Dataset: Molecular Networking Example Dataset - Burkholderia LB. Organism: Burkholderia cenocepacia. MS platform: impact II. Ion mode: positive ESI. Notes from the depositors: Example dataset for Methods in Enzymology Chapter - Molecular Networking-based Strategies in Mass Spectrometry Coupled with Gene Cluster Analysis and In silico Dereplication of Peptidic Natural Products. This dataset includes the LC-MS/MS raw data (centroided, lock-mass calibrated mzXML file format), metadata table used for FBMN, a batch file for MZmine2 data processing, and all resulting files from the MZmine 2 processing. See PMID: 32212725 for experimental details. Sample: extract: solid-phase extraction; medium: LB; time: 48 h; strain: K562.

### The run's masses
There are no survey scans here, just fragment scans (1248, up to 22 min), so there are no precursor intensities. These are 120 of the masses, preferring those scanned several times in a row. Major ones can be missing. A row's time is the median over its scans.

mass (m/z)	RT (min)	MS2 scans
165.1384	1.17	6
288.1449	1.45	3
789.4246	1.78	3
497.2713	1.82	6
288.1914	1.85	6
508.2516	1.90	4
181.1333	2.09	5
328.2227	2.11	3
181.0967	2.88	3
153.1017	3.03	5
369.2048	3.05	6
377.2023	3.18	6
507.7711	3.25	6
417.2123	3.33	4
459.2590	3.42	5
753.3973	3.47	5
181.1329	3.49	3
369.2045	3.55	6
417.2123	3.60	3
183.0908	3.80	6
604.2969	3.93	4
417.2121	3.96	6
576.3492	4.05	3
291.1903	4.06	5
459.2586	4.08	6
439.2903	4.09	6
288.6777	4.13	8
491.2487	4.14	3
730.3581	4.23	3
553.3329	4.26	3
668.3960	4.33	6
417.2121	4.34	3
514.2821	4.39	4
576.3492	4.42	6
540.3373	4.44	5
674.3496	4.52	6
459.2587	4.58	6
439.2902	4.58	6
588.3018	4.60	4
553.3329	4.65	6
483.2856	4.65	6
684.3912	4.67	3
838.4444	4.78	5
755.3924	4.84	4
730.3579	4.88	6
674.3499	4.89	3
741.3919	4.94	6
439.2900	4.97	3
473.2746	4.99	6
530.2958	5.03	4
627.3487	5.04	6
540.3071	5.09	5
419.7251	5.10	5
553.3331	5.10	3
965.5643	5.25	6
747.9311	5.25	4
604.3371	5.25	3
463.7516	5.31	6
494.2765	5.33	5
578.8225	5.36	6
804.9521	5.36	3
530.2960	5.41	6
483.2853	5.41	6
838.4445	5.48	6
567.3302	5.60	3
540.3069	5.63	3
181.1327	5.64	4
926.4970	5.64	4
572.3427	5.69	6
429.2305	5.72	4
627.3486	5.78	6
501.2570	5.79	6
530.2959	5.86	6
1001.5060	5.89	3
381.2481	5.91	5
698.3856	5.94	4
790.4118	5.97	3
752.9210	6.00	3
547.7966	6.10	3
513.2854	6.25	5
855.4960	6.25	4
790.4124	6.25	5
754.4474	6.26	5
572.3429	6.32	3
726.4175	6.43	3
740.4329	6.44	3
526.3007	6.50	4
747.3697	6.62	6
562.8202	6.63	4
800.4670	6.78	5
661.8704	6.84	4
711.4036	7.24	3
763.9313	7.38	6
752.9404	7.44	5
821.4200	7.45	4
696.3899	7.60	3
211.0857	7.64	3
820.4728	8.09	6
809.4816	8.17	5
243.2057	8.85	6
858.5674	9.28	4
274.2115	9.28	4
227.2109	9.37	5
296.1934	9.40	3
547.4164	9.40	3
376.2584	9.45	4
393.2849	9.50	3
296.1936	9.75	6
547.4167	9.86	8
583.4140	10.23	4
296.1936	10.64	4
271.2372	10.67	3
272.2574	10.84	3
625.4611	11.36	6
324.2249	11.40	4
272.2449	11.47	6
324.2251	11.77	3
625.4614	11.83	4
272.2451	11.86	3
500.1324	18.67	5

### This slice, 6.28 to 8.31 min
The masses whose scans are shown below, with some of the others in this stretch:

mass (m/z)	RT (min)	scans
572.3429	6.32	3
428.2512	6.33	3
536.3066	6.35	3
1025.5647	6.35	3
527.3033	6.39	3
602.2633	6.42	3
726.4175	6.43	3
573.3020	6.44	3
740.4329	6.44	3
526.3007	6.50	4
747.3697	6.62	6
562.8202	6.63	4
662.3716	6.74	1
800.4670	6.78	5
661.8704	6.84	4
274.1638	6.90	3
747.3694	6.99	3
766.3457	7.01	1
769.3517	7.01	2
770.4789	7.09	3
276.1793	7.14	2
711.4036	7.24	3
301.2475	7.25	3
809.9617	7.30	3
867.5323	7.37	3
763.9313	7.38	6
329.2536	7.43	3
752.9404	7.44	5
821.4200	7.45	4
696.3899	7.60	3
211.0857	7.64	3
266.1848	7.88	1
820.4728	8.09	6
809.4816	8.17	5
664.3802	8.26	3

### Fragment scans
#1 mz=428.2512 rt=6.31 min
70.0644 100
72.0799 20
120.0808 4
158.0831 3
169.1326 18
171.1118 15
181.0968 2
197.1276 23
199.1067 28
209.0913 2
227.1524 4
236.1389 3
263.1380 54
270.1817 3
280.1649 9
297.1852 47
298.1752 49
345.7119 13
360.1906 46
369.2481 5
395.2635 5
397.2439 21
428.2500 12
Neutral losses: C5H8 to 360.1906. Small ions: 72.0799 C4H10N+, 70.0644 C4H8N+. Commonly read as 70.0644 (proline immonium), though other structures fit.

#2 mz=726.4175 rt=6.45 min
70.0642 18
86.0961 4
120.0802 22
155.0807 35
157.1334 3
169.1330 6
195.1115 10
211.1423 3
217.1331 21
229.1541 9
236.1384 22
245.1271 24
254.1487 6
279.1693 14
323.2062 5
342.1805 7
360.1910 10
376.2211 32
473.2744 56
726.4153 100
C37H56N7O8+; most likely C37H55N7O8 as [M+H]+. No structure assigned.
Peak assignments: m/z 70.0642 C4H8N+; m/z 86.0961 C5H12N+; m/z 120.0802 C8H10N+; m/z 155.0807 C7H11N2O2+; m/z 157.1334 C8H17N2O+; m/z 169.1330 C9H17N2O+; m/z 195.1115 C10H15N2O2+; m/z 211.1423 C11H19N2O2+; m/z 217.1331 C13H17N2O+; m/z 229.1541 C11H21N2O3+; m/z 236.1384 C12H18N3O2+; m/z 245.1271 C14H17N2O2+; m/z 254.1487 C12H20N3O3+; m/z 279.1693 C15H23N2O3+; m/z 726.4153 precursor

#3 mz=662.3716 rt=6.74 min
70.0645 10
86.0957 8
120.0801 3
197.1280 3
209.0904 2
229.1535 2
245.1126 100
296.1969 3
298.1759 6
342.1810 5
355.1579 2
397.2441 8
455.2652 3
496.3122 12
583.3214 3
Small ions: 86.0957 C5H12N+, 70.0645 C4H8N+.

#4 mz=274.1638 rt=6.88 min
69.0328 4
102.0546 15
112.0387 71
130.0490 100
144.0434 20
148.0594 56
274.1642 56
C13H24NO5+; most likely C13H23NO5 as [M+H]+. No structure assigned.
Ranked candidates for C13H23NO5 [M+H]+: Glu-C8:0, CCCCCCCC(=O)NC(CCC(=O)O)C(=O)O (17%); other (83%)
Peak assignments: m/z 102.0546 C4H8NO2+; m/z 112.0387 C5H6NO2+; m/z 130.0490 C5H8NO3+; m/z 144.0434 C9H6NO+; m/z 148.0594 C5H10NO4+; m/z 274.1642 precursor

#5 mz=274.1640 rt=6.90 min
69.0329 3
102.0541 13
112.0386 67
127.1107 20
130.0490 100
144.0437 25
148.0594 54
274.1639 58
C13H24NO5+; most likely C13H23NO5 as [M+H]+. No structure assigned.
Ranked candidates for C13H23NO5 [M+H]+: Glu-C8:0, CCCCCCCC(=O)NC(CCC(=O)O)C(=O)O (17%); other (83%)
Peak assignments: m/z 102.0541 C4H8NO2+; m/z 112.0386 C5H6NO2+; m/z 127.1107 C8H15O+; m/z 130.0490 C5H8NO3+; m/z 144.0437 C9H6NO+; m/z 148.0594 C5H10NO4+; m/z 274.1639 precursor

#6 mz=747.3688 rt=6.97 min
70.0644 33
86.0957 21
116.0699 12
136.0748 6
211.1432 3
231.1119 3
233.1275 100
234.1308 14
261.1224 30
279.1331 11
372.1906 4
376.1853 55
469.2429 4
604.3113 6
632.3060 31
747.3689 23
C39H51N6O9+; most likely C39H50N6O9 as [M+H]+. No structure assigned.
Ranked candidates for C39H50N6O9 [M+H]+: CC(C)CC(NC(=O)C(Cc1ccccc1)NC(=O)C1CCC(=O)N1)C(=O)N1CCCC1C(=O)NC(Cc1ccc(O)cc1)C(=O)N1CCCC1C(=O)O (in silico) (16%); other (84%)
Peak assignments: m/z 70.0644 C4H8N+; m/z 86.0957 C5H12N+; m/z 116.0699 C5H10NO2+; m/z 136.0748 C8H10NO+; m/z 233.1275 C13H17N2O2+; m/z 261.1224 C14H17N2O3+; m/z 632.3060 C34H42N5O7+; m/z 747.3689 precursor

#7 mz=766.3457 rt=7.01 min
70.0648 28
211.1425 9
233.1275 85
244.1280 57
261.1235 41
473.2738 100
Tentative composition C42H48N5O9+.
Peak assignments: m/z 70.0648 C4H8N+; m/z 211.1425 C11H19N2O2+; m/z 233.1275 C13H17N2O2+; m/z 244.1280 C10H18N3O4+

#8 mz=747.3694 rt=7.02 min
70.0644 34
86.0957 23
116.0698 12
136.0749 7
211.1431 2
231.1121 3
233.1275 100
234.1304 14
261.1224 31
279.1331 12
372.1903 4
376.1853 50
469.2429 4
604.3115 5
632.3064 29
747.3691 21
C39H51N6O9+; most likely C39H50N6O9 as [M+H]+. No structure assigned.
Ranked candidates for C39H50N6O9 [M+H]+: CC(C)CC(NC(=O)C(Cc1ccccc1)NC(=O)C1CCC(=O)N1)C(=O)N1CCCC1C(=O)NC(Cc1ccc(O)cc1)C(=O)N1CCCC1C(=O)O (in silico) (18%); other (82%)
Peak assignments: m/z 70.0644 C4H8N+; m/z 86.0957 C5H12N+; m/z 116.0698 C5H10NO2+; m/z 136.0749 C8H10NO+; m/z 233.1275 C13H17N2O2+; m/z 261.1224 C14H17N2O3+; m/z 632.3064 C34H42N5O7+; m/z 747.3691 precursor

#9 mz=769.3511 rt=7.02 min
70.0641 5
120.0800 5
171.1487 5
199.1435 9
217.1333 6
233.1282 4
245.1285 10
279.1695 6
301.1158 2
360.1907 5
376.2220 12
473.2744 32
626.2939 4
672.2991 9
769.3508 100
Appears at about the same time as scan 6, and together they fit one molecule, C39H50N6O9, as [M+H]+ there and [M+Na]+ here. That would make the ion C39H50N6NaO9+.
Peak assignments: m/z 70.0641 C4H8N+; m/z 120.0800 C8H10N+; m/z 171.1487 C9H19N2O+; m/z 217.1333 C13H17N2O+; m/z 769.3508 precursor

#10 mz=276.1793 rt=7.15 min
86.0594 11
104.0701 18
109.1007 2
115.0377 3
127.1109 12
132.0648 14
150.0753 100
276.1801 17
Tentative composition C13H26NO5+.
Peak assignments: m/z 86.0594 C4H8NO+; m/z 104.0701 C4H10NO2+; m/z 127.1109 C8H15O+; m/z 132.0648 C5H10NO3+; m/z 150.0753 C5H12NO4+; m/z 276.1801 precursor

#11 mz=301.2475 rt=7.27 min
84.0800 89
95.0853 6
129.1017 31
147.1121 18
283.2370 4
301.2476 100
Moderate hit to Lys-C10:0, C(=O)(O)C(CCCCN)NC(=O)CCCCCCCCC; C16H32N2O3 as [M+H]+. The formula is firmer than the structure. The isomer C10:0 N-Acyl Lysine (CCCCCCCCCC(=O)NCCCCC(N)C(=O)O) fits about as well.
Peak assignments: m/z 84.0800 C5H10N+; m/z 95.0853 C7H11+; m/z 129.1017 C6H13N2O+; m/z 147.1121 C6H15N2O2+; m/z 283.2370 C16H31N2O2+; m/z 301.2476 precursor

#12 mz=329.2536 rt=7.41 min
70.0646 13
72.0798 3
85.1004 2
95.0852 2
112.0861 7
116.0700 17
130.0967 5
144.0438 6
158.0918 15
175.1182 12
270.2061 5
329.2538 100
C16H33N4O3+; most likely C16H32N4O3 as [M+H]+. No structure assigned.
Peak assignments: m/z 70.0646 C4H8N+; m/z 72.0798 C4H10N+; m/z 85.1004 C6H13+; m/z 95.0852 C7H11+; m/z 112.0861 C5H10N3+; m/z 116.0700 C5H10NO2+; m/z 130.0967 C5H12N3O+; m/z 144.0438 C9H6NO+; m/z 158.0918 C6H12N3O2+; m/z 175.1182 C6H15N4O2+; m/z 270.2061 C15H28NO3+; m/z 329.2538 precursor

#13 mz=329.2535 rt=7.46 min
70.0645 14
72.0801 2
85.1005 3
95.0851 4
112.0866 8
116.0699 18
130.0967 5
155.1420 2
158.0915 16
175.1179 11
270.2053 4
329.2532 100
C16H33N4O3+; most likely C16H32N4O3 as [M+H]+. No structure assigned. Likely class: Carboxylic acids and derivatives.
Peak assignments: m/z 70.0645 C4H8N+; m/z 72.0801 C4H10N+; m/z 85.1005 C6H13+; m/z 95.0851 C7H11+; m/z 112.0866 C5H10N3+; m/z 116.0699 C5H10NO2+; m/z 130.0967 C5H12N3O+; m/z 155.1420 C10H19O+; m/z 158.0915 C6H12N3O2+; m/z 175.1179 C6H15N4O2+; m/z 270.2053 C15H28NO3+; m/z 329.2532 precursor

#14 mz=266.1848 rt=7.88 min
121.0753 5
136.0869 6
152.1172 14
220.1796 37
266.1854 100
C14H24N3O2+; most likely C14H23N3O2 as [M+H]+. No structure assigned.
Peak assignments: m/z 121.0753 C7H9N2+; m/z 136.0869 C7H10N3+; m/z 152.1172 C8H14N3+; m/z 220.1796 C13H22N3+; m/z 266.1854 precursor

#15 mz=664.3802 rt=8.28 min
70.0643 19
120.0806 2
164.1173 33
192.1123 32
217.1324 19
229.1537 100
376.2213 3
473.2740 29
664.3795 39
C35H50N7O6+; most likely C35H49N7O6 as [M+H]+. No structure assigned. Likely class: Carboxylic acids and derivatives.
Peak assignments: m/z 70.0643 C4H8N+; m/z 164.1173 C9H14N3+; m/z 192.1123 C10H14N3O+; m/z 217.1324 C13H17N2O+; m/z 229.1537 C11H21N2O3+; m/z 664.3795 precursor

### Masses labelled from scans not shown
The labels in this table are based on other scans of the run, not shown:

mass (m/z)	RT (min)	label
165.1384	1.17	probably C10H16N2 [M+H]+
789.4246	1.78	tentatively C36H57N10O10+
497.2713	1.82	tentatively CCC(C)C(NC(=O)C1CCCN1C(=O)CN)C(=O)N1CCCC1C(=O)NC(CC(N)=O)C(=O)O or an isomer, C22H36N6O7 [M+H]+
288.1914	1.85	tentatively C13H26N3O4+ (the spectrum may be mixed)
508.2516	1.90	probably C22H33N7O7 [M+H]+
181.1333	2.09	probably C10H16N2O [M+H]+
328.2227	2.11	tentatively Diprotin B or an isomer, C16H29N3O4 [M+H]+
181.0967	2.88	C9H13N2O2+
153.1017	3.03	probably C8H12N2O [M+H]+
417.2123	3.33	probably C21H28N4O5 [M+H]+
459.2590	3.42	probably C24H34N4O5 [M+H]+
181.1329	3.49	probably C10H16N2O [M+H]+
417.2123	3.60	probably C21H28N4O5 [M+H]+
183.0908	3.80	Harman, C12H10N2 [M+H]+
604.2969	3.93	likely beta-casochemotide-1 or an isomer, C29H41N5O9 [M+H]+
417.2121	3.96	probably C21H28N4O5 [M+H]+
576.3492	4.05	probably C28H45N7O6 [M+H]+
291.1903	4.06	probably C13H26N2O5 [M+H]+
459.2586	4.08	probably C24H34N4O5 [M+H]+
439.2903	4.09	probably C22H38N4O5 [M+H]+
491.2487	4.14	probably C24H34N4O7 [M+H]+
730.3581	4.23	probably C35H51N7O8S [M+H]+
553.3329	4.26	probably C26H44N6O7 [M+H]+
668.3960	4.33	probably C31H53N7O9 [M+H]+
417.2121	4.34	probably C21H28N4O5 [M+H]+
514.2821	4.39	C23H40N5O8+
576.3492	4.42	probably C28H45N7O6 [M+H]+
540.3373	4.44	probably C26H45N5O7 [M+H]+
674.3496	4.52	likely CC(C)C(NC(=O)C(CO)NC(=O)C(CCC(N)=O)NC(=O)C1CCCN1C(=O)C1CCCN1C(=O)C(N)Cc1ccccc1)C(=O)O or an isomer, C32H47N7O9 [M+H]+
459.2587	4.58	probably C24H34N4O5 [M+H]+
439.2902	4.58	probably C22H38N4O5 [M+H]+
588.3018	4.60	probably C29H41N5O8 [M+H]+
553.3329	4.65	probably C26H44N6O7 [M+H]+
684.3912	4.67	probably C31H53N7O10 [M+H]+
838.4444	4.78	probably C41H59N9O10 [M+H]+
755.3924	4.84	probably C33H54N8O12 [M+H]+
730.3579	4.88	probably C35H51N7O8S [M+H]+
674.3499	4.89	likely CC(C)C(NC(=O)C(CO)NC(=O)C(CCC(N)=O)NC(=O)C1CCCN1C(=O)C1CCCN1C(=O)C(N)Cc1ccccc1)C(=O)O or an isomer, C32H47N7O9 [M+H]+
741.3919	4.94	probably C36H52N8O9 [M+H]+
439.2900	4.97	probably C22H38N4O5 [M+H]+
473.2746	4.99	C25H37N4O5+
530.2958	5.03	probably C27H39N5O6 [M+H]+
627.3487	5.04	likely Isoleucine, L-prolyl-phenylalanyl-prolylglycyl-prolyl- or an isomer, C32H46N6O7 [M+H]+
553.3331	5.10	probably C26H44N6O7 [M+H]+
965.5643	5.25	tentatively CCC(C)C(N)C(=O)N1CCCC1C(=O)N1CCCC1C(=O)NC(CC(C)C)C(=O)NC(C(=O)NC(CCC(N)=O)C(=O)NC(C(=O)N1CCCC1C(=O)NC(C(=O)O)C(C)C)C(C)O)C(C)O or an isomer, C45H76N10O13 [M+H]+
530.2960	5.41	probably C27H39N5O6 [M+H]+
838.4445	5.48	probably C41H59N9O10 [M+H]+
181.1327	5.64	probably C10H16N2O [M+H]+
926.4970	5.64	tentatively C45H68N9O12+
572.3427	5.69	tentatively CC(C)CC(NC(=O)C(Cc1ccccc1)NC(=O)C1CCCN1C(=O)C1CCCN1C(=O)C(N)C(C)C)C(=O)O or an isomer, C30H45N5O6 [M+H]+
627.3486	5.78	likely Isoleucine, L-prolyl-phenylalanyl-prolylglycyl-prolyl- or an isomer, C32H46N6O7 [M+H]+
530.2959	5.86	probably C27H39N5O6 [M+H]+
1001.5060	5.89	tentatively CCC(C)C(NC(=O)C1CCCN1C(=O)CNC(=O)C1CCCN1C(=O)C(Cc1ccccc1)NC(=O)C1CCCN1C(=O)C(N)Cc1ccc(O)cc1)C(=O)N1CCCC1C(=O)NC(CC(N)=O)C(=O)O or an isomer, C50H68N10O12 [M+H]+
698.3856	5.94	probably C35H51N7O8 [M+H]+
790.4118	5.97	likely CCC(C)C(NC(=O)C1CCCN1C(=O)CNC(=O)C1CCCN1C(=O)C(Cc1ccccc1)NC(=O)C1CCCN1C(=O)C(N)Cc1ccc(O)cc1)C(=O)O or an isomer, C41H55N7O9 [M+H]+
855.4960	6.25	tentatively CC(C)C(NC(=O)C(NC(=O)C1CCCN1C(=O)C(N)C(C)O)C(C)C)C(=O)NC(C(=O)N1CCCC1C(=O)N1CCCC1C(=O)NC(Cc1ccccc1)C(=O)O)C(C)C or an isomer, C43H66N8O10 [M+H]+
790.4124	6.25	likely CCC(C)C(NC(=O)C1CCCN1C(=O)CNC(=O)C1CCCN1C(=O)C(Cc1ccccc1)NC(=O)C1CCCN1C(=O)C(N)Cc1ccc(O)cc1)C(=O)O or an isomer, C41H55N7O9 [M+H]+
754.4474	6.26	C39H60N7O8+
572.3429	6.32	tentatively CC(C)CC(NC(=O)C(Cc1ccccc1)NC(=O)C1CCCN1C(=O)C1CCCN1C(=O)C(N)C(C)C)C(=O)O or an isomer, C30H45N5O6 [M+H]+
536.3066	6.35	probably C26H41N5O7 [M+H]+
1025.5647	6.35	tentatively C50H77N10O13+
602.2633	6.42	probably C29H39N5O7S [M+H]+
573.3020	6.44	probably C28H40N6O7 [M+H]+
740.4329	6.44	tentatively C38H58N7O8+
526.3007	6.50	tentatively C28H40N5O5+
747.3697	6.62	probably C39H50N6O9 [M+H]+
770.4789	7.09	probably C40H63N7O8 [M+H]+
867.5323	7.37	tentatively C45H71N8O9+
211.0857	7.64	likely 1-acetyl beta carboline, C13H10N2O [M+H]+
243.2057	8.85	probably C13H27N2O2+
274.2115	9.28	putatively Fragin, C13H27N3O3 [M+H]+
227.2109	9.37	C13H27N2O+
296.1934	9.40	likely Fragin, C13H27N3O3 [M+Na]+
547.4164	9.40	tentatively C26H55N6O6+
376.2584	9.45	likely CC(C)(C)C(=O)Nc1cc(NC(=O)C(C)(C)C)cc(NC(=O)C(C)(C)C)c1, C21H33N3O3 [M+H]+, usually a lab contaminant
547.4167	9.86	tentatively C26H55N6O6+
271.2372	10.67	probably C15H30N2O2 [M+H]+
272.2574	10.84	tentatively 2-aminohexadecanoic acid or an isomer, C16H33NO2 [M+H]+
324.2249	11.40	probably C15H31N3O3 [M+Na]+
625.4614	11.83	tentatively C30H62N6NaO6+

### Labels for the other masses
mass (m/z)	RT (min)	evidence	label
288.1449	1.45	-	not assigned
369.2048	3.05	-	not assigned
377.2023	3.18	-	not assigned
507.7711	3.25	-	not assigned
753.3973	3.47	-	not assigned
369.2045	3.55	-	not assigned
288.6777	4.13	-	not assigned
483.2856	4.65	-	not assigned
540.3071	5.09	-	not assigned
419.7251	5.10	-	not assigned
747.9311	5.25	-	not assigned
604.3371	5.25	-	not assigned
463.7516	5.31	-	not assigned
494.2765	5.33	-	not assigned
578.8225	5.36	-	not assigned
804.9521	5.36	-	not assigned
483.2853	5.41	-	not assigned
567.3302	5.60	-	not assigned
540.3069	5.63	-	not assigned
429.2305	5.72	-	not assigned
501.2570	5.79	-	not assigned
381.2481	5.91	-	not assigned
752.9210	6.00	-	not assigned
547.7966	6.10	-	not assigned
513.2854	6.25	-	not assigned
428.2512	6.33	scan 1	not assigned
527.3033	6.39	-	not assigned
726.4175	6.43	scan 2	probably C37H55N7O8 [M+H]+
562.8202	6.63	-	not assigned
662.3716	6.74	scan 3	not assigned
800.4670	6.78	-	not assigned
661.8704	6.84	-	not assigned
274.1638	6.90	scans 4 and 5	probably C13H23NO5 [M+H]+
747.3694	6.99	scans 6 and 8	probably C39H50N6O9 [M+H]+
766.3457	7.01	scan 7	tentatively C42H48N5O9+
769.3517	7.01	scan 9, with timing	probably [M+Na]+ of the molecule that gives 747.3694 (C39H50N6O9)
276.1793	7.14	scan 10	tentatively C13H26NO5+
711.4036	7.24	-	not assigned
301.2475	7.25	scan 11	tentatively Lys-C10:0 or an isomer, C16H32N2O3 [M+H]+
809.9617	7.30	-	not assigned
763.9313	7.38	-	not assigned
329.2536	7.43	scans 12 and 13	probably C16H32N4O3 [M+H]+
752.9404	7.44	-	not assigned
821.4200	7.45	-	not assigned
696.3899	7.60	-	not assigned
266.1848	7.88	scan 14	probably C14H23N3O2 [M+H]+
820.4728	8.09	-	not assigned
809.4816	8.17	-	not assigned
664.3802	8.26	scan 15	probably C35H49N7O6 [M+H]+
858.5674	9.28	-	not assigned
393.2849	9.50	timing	probably [M+NH4]+ of the molecule that gives 376.2584 (C21H33N3O3), usually a lab contaminant
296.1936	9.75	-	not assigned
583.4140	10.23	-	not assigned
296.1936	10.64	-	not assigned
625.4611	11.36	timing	probably [2M+Na]+ of the molecule that gives 324.2249 (C15H31N3O3)
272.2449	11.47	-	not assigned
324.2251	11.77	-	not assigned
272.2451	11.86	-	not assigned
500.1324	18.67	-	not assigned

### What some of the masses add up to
- At 6.99 min, 2 masses probably come from one molecule, C39H50N6O9: 747.3694 [M+H]+ and 769.3517 [M+Na]+.
- At 9.45 min, 2 masses probably come from one molecule, likely CC(C)(C)C(=O)Nc1cc(NC(=O)C(C)(C)C)cc(NC(=O)C(C)(C)C)c1 (C21H33N3O3), usually a lab contaminant: 376.2584 [M+H]+ and 393.2849 [M+NH4]+.
- At 11.40 min, 2 masses probably come from one molecule, C15H31N3O3: 324.2249 [M+Na]+ and 625.4611 [2M+Na]+.